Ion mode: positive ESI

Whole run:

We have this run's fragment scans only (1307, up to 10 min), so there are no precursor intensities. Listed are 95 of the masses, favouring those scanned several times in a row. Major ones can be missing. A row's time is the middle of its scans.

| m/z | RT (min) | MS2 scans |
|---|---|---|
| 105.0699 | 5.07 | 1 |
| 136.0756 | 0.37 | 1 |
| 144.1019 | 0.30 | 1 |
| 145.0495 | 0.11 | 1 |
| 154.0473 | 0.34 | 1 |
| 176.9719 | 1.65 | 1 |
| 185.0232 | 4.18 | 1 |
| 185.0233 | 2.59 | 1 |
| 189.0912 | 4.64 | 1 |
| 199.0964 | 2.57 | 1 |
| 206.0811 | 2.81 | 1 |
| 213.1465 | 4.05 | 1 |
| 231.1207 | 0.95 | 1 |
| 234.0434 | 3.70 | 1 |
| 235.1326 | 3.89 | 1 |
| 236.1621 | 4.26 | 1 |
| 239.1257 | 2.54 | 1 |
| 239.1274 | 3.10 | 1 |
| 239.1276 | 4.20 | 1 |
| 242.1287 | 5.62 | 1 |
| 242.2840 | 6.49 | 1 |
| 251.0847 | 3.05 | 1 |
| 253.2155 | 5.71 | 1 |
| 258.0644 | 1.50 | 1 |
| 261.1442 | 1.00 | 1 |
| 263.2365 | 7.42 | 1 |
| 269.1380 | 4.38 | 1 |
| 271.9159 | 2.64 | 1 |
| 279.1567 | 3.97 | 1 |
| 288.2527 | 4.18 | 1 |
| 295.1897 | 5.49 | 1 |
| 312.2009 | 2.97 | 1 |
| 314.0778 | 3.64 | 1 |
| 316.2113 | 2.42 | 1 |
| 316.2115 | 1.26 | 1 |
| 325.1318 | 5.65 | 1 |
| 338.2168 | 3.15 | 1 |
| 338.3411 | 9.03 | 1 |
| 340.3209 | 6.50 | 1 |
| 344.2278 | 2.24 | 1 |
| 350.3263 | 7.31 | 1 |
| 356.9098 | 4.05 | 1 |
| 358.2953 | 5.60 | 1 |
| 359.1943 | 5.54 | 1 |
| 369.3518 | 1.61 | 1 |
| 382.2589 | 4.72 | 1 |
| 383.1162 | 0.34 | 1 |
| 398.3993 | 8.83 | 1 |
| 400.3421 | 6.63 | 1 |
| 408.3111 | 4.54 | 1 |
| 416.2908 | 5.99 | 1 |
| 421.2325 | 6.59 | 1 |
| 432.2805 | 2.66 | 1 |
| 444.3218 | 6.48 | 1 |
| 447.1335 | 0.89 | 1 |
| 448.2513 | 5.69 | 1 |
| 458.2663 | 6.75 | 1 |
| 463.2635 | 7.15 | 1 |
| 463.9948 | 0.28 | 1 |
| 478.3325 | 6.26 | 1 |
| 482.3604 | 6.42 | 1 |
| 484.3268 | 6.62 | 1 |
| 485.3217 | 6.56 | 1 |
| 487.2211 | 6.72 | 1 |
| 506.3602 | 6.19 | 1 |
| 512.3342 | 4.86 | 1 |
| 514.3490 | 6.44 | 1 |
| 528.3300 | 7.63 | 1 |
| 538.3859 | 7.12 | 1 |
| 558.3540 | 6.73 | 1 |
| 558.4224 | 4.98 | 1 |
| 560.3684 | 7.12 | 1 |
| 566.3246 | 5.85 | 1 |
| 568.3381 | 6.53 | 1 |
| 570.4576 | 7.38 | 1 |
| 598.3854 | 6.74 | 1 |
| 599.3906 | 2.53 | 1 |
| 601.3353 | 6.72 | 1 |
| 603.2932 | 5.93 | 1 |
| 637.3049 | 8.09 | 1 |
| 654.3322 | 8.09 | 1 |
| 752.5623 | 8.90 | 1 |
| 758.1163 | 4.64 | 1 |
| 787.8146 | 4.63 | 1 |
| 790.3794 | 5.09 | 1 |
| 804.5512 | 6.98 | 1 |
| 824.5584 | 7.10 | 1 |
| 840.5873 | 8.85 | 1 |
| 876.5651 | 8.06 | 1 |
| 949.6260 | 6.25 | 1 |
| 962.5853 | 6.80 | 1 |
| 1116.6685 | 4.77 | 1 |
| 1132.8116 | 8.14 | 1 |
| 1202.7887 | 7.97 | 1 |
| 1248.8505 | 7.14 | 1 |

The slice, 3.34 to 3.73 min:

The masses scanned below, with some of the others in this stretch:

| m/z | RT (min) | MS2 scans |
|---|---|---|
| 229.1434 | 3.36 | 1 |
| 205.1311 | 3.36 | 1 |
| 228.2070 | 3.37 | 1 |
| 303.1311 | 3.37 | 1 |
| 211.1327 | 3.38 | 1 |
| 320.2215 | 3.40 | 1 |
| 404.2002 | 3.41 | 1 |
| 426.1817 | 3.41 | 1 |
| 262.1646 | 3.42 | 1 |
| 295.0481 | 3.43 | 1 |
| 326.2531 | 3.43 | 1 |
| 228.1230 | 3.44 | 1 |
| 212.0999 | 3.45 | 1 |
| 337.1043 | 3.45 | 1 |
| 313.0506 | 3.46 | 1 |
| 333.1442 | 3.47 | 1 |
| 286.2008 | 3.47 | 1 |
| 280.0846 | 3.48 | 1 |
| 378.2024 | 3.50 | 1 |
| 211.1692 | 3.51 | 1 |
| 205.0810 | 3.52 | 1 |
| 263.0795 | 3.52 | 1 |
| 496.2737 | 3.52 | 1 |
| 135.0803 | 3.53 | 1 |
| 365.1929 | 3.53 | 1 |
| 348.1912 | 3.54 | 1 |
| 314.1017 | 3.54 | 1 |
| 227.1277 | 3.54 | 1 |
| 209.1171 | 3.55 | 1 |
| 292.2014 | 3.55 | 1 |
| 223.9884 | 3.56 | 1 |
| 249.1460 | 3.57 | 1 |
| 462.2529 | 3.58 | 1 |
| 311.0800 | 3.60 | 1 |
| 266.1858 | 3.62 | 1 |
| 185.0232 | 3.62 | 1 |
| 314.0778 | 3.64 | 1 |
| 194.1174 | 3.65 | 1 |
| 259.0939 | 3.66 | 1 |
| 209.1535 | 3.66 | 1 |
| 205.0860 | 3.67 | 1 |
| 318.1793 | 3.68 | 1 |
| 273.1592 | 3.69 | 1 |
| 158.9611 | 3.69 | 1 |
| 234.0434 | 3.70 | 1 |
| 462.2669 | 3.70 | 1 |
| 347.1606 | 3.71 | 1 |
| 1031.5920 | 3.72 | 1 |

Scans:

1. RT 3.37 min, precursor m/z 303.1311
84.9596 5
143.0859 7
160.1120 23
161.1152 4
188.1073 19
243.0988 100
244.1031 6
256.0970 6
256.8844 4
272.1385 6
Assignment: Small ions: 160.1120 C11H14N+, 143.0859 C11H11+.

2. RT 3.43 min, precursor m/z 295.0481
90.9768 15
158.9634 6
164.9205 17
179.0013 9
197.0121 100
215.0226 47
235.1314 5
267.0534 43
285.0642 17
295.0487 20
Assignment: Reads as metal adduct ion. Confidence 0.83.

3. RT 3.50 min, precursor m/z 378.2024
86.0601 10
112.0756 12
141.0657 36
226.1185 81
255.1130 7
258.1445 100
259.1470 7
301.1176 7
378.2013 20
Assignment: Formula candidates: C19H28N3O5+, score 0.63. The first would be C19H27N3O5 as [M+H]+. If C19H28N3O5+: peaks explained: 301.1176 C16H17N2O4+, 258.1445 C11H20N3O4+, 226.1185 C10H16N3O3+, 141.0657 C6H9N2O2+, 112.0756 C6H10NO+, 86.0601 C4H8NO+.

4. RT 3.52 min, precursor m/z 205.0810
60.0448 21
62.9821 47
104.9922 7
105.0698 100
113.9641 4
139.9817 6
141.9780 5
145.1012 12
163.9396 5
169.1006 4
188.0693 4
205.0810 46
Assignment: Small ions: 145.1012 C11H13+, 105.0698 C8H9+, 60.0448 C2H6NO+.

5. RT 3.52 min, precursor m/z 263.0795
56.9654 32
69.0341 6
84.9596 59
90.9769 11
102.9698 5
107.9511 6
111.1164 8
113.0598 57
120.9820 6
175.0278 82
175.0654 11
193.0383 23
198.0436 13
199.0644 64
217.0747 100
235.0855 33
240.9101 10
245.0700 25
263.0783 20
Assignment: Reads as calcium adduct ion (CaC9H19O6+). Confidence 0.66.

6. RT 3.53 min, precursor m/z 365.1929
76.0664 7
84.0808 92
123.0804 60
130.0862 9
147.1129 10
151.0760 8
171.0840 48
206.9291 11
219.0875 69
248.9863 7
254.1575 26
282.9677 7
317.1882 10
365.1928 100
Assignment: Likely formula C16H32N2O3S2 ([M+H]+, ion C16H33N2O3S2+). Confidence 0.76.
Possible structures for C16H32N2O3S2 [M+H]+ (probability):
- CSCCC(CCCCC(=O)NCCCCC(N)C(=O)O)SC (in silico): 0.18
- other: 0.82
Fragment ions:
- 365.1928: C16H33N2O3S2+ (precursor)
- 317.1882: C15H29N2O3S+ (CH4S lost)
- 254.1575: C14H24NOS+
- 219.0875: C10H19OS2+
- 171.0840: C9H15OS+
- 151.0760: C9H11O2+
- 147.1129: C6H15N2O2+
- 130.0862: C6H12NO2+
- 123.0804: C8H11O+
- 84.0808: C5H10N+

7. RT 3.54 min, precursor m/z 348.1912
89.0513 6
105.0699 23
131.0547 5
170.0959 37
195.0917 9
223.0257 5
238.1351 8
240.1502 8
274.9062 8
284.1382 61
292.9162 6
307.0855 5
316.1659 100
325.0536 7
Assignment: Likely formula C18H25N3O4 ([M+H]+, ion C18H26N3O4+). Confidence 0.90.
Fragment ions:
- 316.1659: C17H22N3O3+ (CH4O lost)
- 284.1382: C16H18N3O2+
- 240.1502: C15H18N3+
- 170.0959: C12H12N+
- 105.0699: C8H9+

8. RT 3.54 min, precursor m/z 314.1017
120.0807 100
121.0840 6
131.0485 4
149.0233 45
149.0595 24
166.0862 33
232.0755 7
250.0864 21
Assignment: [M+H]+ of C17H15NO5, probably 2-[(1-carboxy-2-phenylethyl)carbamoyl]benzoic acid, O=C(O)c1ccccc1C(=O)NC(Cc1ccccc1)C(=O)O. Confidence 0.76. Likely class: Carboxylic acids and derivatives.
Possible structures for C17H15NO5 [M+H]+ (probability):
- 2-[(1-carboxy-2-phenylethyl)carbamoyl]benzoic acid, O=C(O)c1ccccc1C(=O)NC(Cc1ccccc1)C(=O)O: 0.76
- other: 0.24
Fragment ions:
- 250.0864: C16H12NO2+ (CH2O2 + H2O lost)
- 232.0755: C16H10NO+
- 166.0862: C9H12NO2+ from *NC(Cc1ccccc1)C(=O)O
- 149.0595: C9H9O2+ from *C(Cc1ccccc1)C(=O)O
- 149.0233: C8H5O3+ from *C(=O)c1ccccc1C(=O)O
- 131.0485: C9H7O+
- 120.0807: C8H10N+ phenylalanine immonium

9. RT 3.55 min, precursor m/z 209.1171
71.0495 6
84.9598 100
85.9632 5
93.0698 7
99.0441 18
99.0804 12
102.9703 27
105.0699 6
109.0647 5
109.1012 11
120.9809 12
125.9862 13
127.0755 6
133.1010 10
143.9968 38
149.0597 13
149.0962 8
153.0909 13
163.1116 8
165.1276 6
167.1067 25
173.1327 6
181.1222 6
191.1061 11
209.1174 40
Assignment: Ion formula C12H17O3+; adduct and structure open. A better scan would help confirm this. Some main peaks are unassigned, so the spectrum may be mixed.

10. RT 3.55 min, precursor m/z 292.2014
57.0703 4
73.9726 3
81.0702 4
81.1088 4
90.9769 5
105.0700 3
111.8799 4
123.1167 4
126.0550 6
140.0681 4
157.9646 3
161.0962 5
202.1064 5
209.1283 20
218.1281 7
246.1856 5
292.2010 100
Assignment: Small ions: 126.0550 C6H8NO2+, 123.1167 C9H15+, 105.0700 C8H9+, 81.0702 C6H9+, 57.0703 C4H9+. Formula candidates: C16H26N3O2+, score 0.31.

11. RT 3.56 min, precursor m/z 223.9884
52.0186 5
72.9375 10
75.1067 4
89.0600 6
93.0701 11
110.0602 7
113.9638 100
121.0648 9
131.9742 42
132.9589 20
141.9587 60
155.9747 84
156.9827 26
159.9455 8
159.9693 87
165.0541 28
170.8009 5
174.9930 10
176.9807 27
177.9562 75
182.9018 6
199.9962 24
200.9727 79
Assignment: Reads as inorganic or metal-containing ion. Confidence 0.80.

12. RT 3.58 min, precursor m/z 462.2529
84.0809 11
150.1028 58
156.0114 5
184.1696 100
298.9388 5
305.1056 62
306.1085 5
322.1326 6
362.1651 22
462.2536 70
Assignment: Small ions: 150.1028 C8H12N3+, 84.0809 C5H10N+. Formula candidates: C23H36N5O3S+, score 0.10.

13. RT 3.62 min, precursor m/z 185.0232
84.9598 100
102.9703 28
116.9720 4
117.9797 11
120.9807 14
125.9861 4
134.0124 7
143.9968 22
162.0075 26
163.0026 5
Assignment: Reads as calcium adduct ion (CaC5H9N2O3+). Confidence 0.93.

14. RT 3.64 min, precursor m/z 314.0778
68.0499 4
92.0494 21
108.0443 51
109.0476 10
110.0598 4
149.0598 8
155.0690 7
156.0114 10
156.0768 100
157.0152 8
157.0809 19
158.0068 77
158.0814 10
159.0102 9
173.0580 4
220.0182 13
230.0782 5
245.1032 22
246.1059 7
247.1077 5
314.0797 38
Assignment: Small ions: 158.0814 C7H12NO3+, 156.0768 C6H10N3O2+, 108.0443 C6H6NO+, 92.0494 C6H6N+.

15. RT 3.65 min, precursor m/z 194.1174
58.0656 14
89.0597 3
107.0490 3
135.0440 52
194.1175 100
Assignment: Tentatively (4-carboxyphenyl)methyl-trimethylazanium, C[N+](C)(C)Cc1ccc(C(=O)O)cc1 (C11H16NO2, [M]+). Confidence 0.58.
Possible structures for C11H16NO2 [M]+ (probability):
- (4-carboxyphenyl)methyl-trimethylazanium, C[N+](C)(C)Cc1ccc(C(=O)O)cc1: 0.58
- (3-carboxyphenyl)methyl-trimethylazanium, C[N+](C)(C)Cc1cccc(C(=O)O)c1: 0.06
- other: 0.36
Fragment ions:
- 194.1175: C11H16NO2+ (precursor)
- 135.0440: C8H7O2+ (C3H9N lost)
- 107.0490: C7H7O+ (C4H9NO lost)
- 58.0656: C3H8N+

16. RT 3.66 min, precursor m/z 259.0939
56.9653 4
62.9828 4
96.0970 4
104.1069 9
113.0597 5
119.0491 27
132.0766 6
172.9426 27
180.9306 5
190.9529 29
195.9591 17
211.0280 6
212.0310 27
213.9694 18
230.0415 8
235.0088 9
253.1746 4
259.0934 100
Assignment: Reads as inorganic or metal-containing ion. A better scan would help confirm this. Confidence 0.78.

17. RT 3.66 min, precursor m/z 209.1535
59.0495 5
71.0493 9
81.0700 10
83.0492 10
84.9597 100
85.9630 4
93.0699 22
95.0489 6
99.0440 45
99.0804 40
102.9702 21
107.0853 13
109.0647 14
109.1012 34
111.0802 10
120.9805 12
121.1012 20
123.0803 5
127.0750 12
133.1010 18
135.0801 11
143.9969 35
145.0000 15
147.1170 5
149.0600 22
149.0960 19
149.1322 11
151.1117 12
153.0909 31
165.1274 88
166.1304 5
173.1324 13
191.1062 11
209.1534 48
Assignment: Likely formula C13H20O2 ([M+H]+, ion C13H21O2+). Confidence 0.78.
Possible structures for C13H20O2 [M+H]+ (probability):
- CC(=O)C=CC12OC1(C)CCCC2(C)C: 0.10
- CC(=O)C=CC1C(C)=CC(O)CC1(C)C: 0.06
- other: 0.84
Fragment ions:
- 209.1534: C13H21O2+ (precursor)
- 173.1324: C13H17+ (2 H2O lost)
- 165.1274: C11H17O+ (C2H4O lost)
- 153.0909: C9H13O2+ (C4H8 lost)
- 151.1117: C10H15O+ (C3H6O lost)
- 149.1322: C11H17+ (C2H4O2 lost)
- 149.0960: C10H13O+ (C3H8O lost)
- 147.1170: C11H15+ (C2H6O2 lost)
- 135.0801: C9H11O+ (C4H10O lost)
- 133.1010: C10H13+ (C3H8O2 lost)
- 127.0750: C7H11O2+ (C6H10 lost)
- 123.0803: C8H11O+ (C5H10O lost)
- 121.1012: C9H13+ (C4H8O2 lost)
- 111.0802: C7H11O+ (C6H10O lost)
- 109.1012: C8H13+
- 109.0647: C7H9O+
- 107.0853: C8H11+
- 99.0804: C6H11O+
- 99.0440: C5H7O2+
- 95.0489: C6H7O+
- 93.0699: C7H9+
- 83.0492: C5H7O+
- 81.0700: C6H9+
- 71.0493: C4H7O+
- 59.0495: C3H7O+

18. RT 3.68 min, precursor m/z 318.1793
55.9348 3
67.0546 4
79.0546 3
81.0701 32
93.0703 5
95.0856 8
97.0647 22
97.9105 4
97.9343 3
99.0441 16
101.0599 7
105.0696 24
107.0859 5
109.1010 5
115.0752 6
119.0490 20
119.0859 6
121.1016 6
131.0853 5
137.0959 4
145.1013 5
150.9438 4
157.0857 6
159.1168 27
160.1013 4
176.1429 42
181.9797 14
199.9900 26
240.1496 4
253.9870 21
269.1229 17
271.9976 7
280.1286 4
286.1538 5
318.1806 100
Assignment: Precursor loses CH4O to 286.1538. Small ions: 159.1168 C12H15+, 157.0857 C8H13O3+, 145.1013 C11H13+, 137.0959 C9H13O+, 131.0853 C10H11+, 121.1016 C9H13+, 119.0859 C9H11+, 115.0752 C6H11O2+, 109.1010 C8H13+, 107.0859 C8H11+, 105.0696 C8H9+, 101.0599 C5H9O2+, 99.0441 C5H7O2+, 97.0647 C6H9O+, 95.0856 C7H11+, 93.0703 C7H9+, 81.0701 C6H9+, 79.0546 C6H7+, 67.0546 C5H7+.

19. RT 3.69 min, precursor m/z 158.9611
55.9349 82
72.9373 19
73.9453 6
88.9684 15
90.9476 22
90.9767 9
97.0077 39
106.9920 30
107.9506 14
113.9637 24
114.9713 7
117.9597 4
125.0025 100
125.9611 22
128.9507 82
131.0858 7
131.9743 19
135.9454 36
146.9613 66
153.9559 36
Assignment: Reads as inorganic or metal-containing ion. Confidence 0.80.

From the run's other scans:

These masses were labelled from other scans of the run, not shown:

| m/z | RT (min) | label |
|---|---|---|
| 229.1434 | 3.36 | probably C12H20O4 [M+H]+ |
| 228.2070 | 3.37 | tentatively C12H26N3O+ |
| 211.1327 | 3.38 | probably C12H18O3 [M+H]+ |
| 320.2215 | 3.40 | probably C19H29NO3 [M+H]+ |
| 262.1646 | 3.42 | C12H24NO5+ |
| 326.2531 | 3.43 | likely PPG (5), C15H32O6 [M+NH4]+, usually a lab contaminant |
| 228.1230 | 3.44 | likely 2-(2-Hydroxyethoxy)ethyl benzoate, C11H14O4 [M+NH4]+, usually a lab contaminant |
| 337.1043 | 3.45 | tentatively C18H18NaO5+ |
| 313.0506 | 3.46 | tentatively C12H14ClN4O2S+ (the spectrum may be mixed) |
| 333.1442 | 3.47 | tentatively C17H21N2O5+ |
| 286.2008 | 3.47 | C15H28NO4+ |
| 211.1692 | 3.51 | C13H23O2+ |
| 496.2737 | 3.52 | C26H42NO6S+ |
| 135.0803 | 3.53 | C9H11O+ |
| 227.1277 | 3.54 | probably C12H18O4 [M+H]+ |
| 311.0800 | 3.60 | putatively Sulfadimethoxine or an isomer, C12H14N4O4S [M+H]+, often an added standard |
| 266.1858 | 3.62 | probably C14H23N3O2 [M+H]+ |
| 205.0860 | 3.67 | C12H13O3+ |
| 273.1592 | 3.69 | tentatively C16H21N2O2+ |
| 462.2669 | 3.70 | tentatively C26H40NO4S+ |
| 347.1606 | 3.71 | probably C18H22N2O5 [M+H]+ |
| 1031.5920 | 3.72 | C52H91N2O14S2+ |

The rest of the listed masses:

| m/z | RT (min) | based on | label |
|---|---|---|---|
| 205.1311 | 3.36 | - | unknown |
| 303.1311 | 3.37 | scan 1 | unknown |
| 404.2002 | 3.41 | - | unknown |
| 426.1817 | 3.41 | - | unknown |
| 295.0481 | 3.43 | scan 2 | probably a metal adduct ion |
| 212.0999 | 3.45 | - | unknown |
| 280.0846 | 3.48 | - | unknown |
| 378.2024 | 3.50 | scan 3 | unknown |
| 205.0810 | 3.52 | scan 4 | unknown |
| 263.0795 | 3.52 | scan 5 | probably a calcium adduct ion |
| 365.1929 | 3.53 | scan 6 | probably C16H32N2O3S2 [M+H]+ |
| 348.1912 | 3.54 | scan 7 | probably C18H25N3O4 [M+H]+ |
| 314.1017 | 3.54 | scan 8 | likely 2-[(1-carboxy-2-phenylethyl)carbamoyl]benzoic acid, C17H15NO5 [M+H]+ |
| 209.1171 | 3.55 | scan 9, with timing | probably [M+H-H2O]+ of the molecule that gives 227.1277 (C12H18O4) |
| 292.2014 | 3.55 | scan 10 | unknown |
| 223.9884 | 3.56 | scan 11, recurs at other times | probably an inorganic or metal-containing ion (perhaps background, or a peak's tail) |
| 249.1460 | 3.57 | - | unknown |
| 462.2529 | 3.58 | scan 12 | unknown |
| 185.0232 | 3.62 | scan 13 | probably a calcium adduct ion |
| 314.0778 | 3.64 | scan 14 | unknown |
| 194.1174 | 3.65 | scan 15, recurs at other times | tentatively (4-carboxyphenyl)methyl-trimethylazanium, C11H16NO2 [M]+, usually a lab contaminant (perhaps background, or a peak's tail) |
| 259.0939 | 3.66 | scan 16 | probably an inorganic or metal-containing ion |
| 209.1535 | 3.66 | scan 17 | probably C13H20O2 [M+H]+ |
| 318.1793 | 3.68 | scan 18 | unknown |
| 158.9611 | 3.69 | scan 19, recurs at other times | probably an inorganic or metal-containing ion (perhaps background, or a peak's tail) |
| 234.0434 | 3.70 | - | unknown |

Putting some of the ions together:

- At 3.54 min, 2 masses probably come from one molecule, C12H18O4: 227.1277 [M+H]+ and 209.1171 [M+H-H2O]+.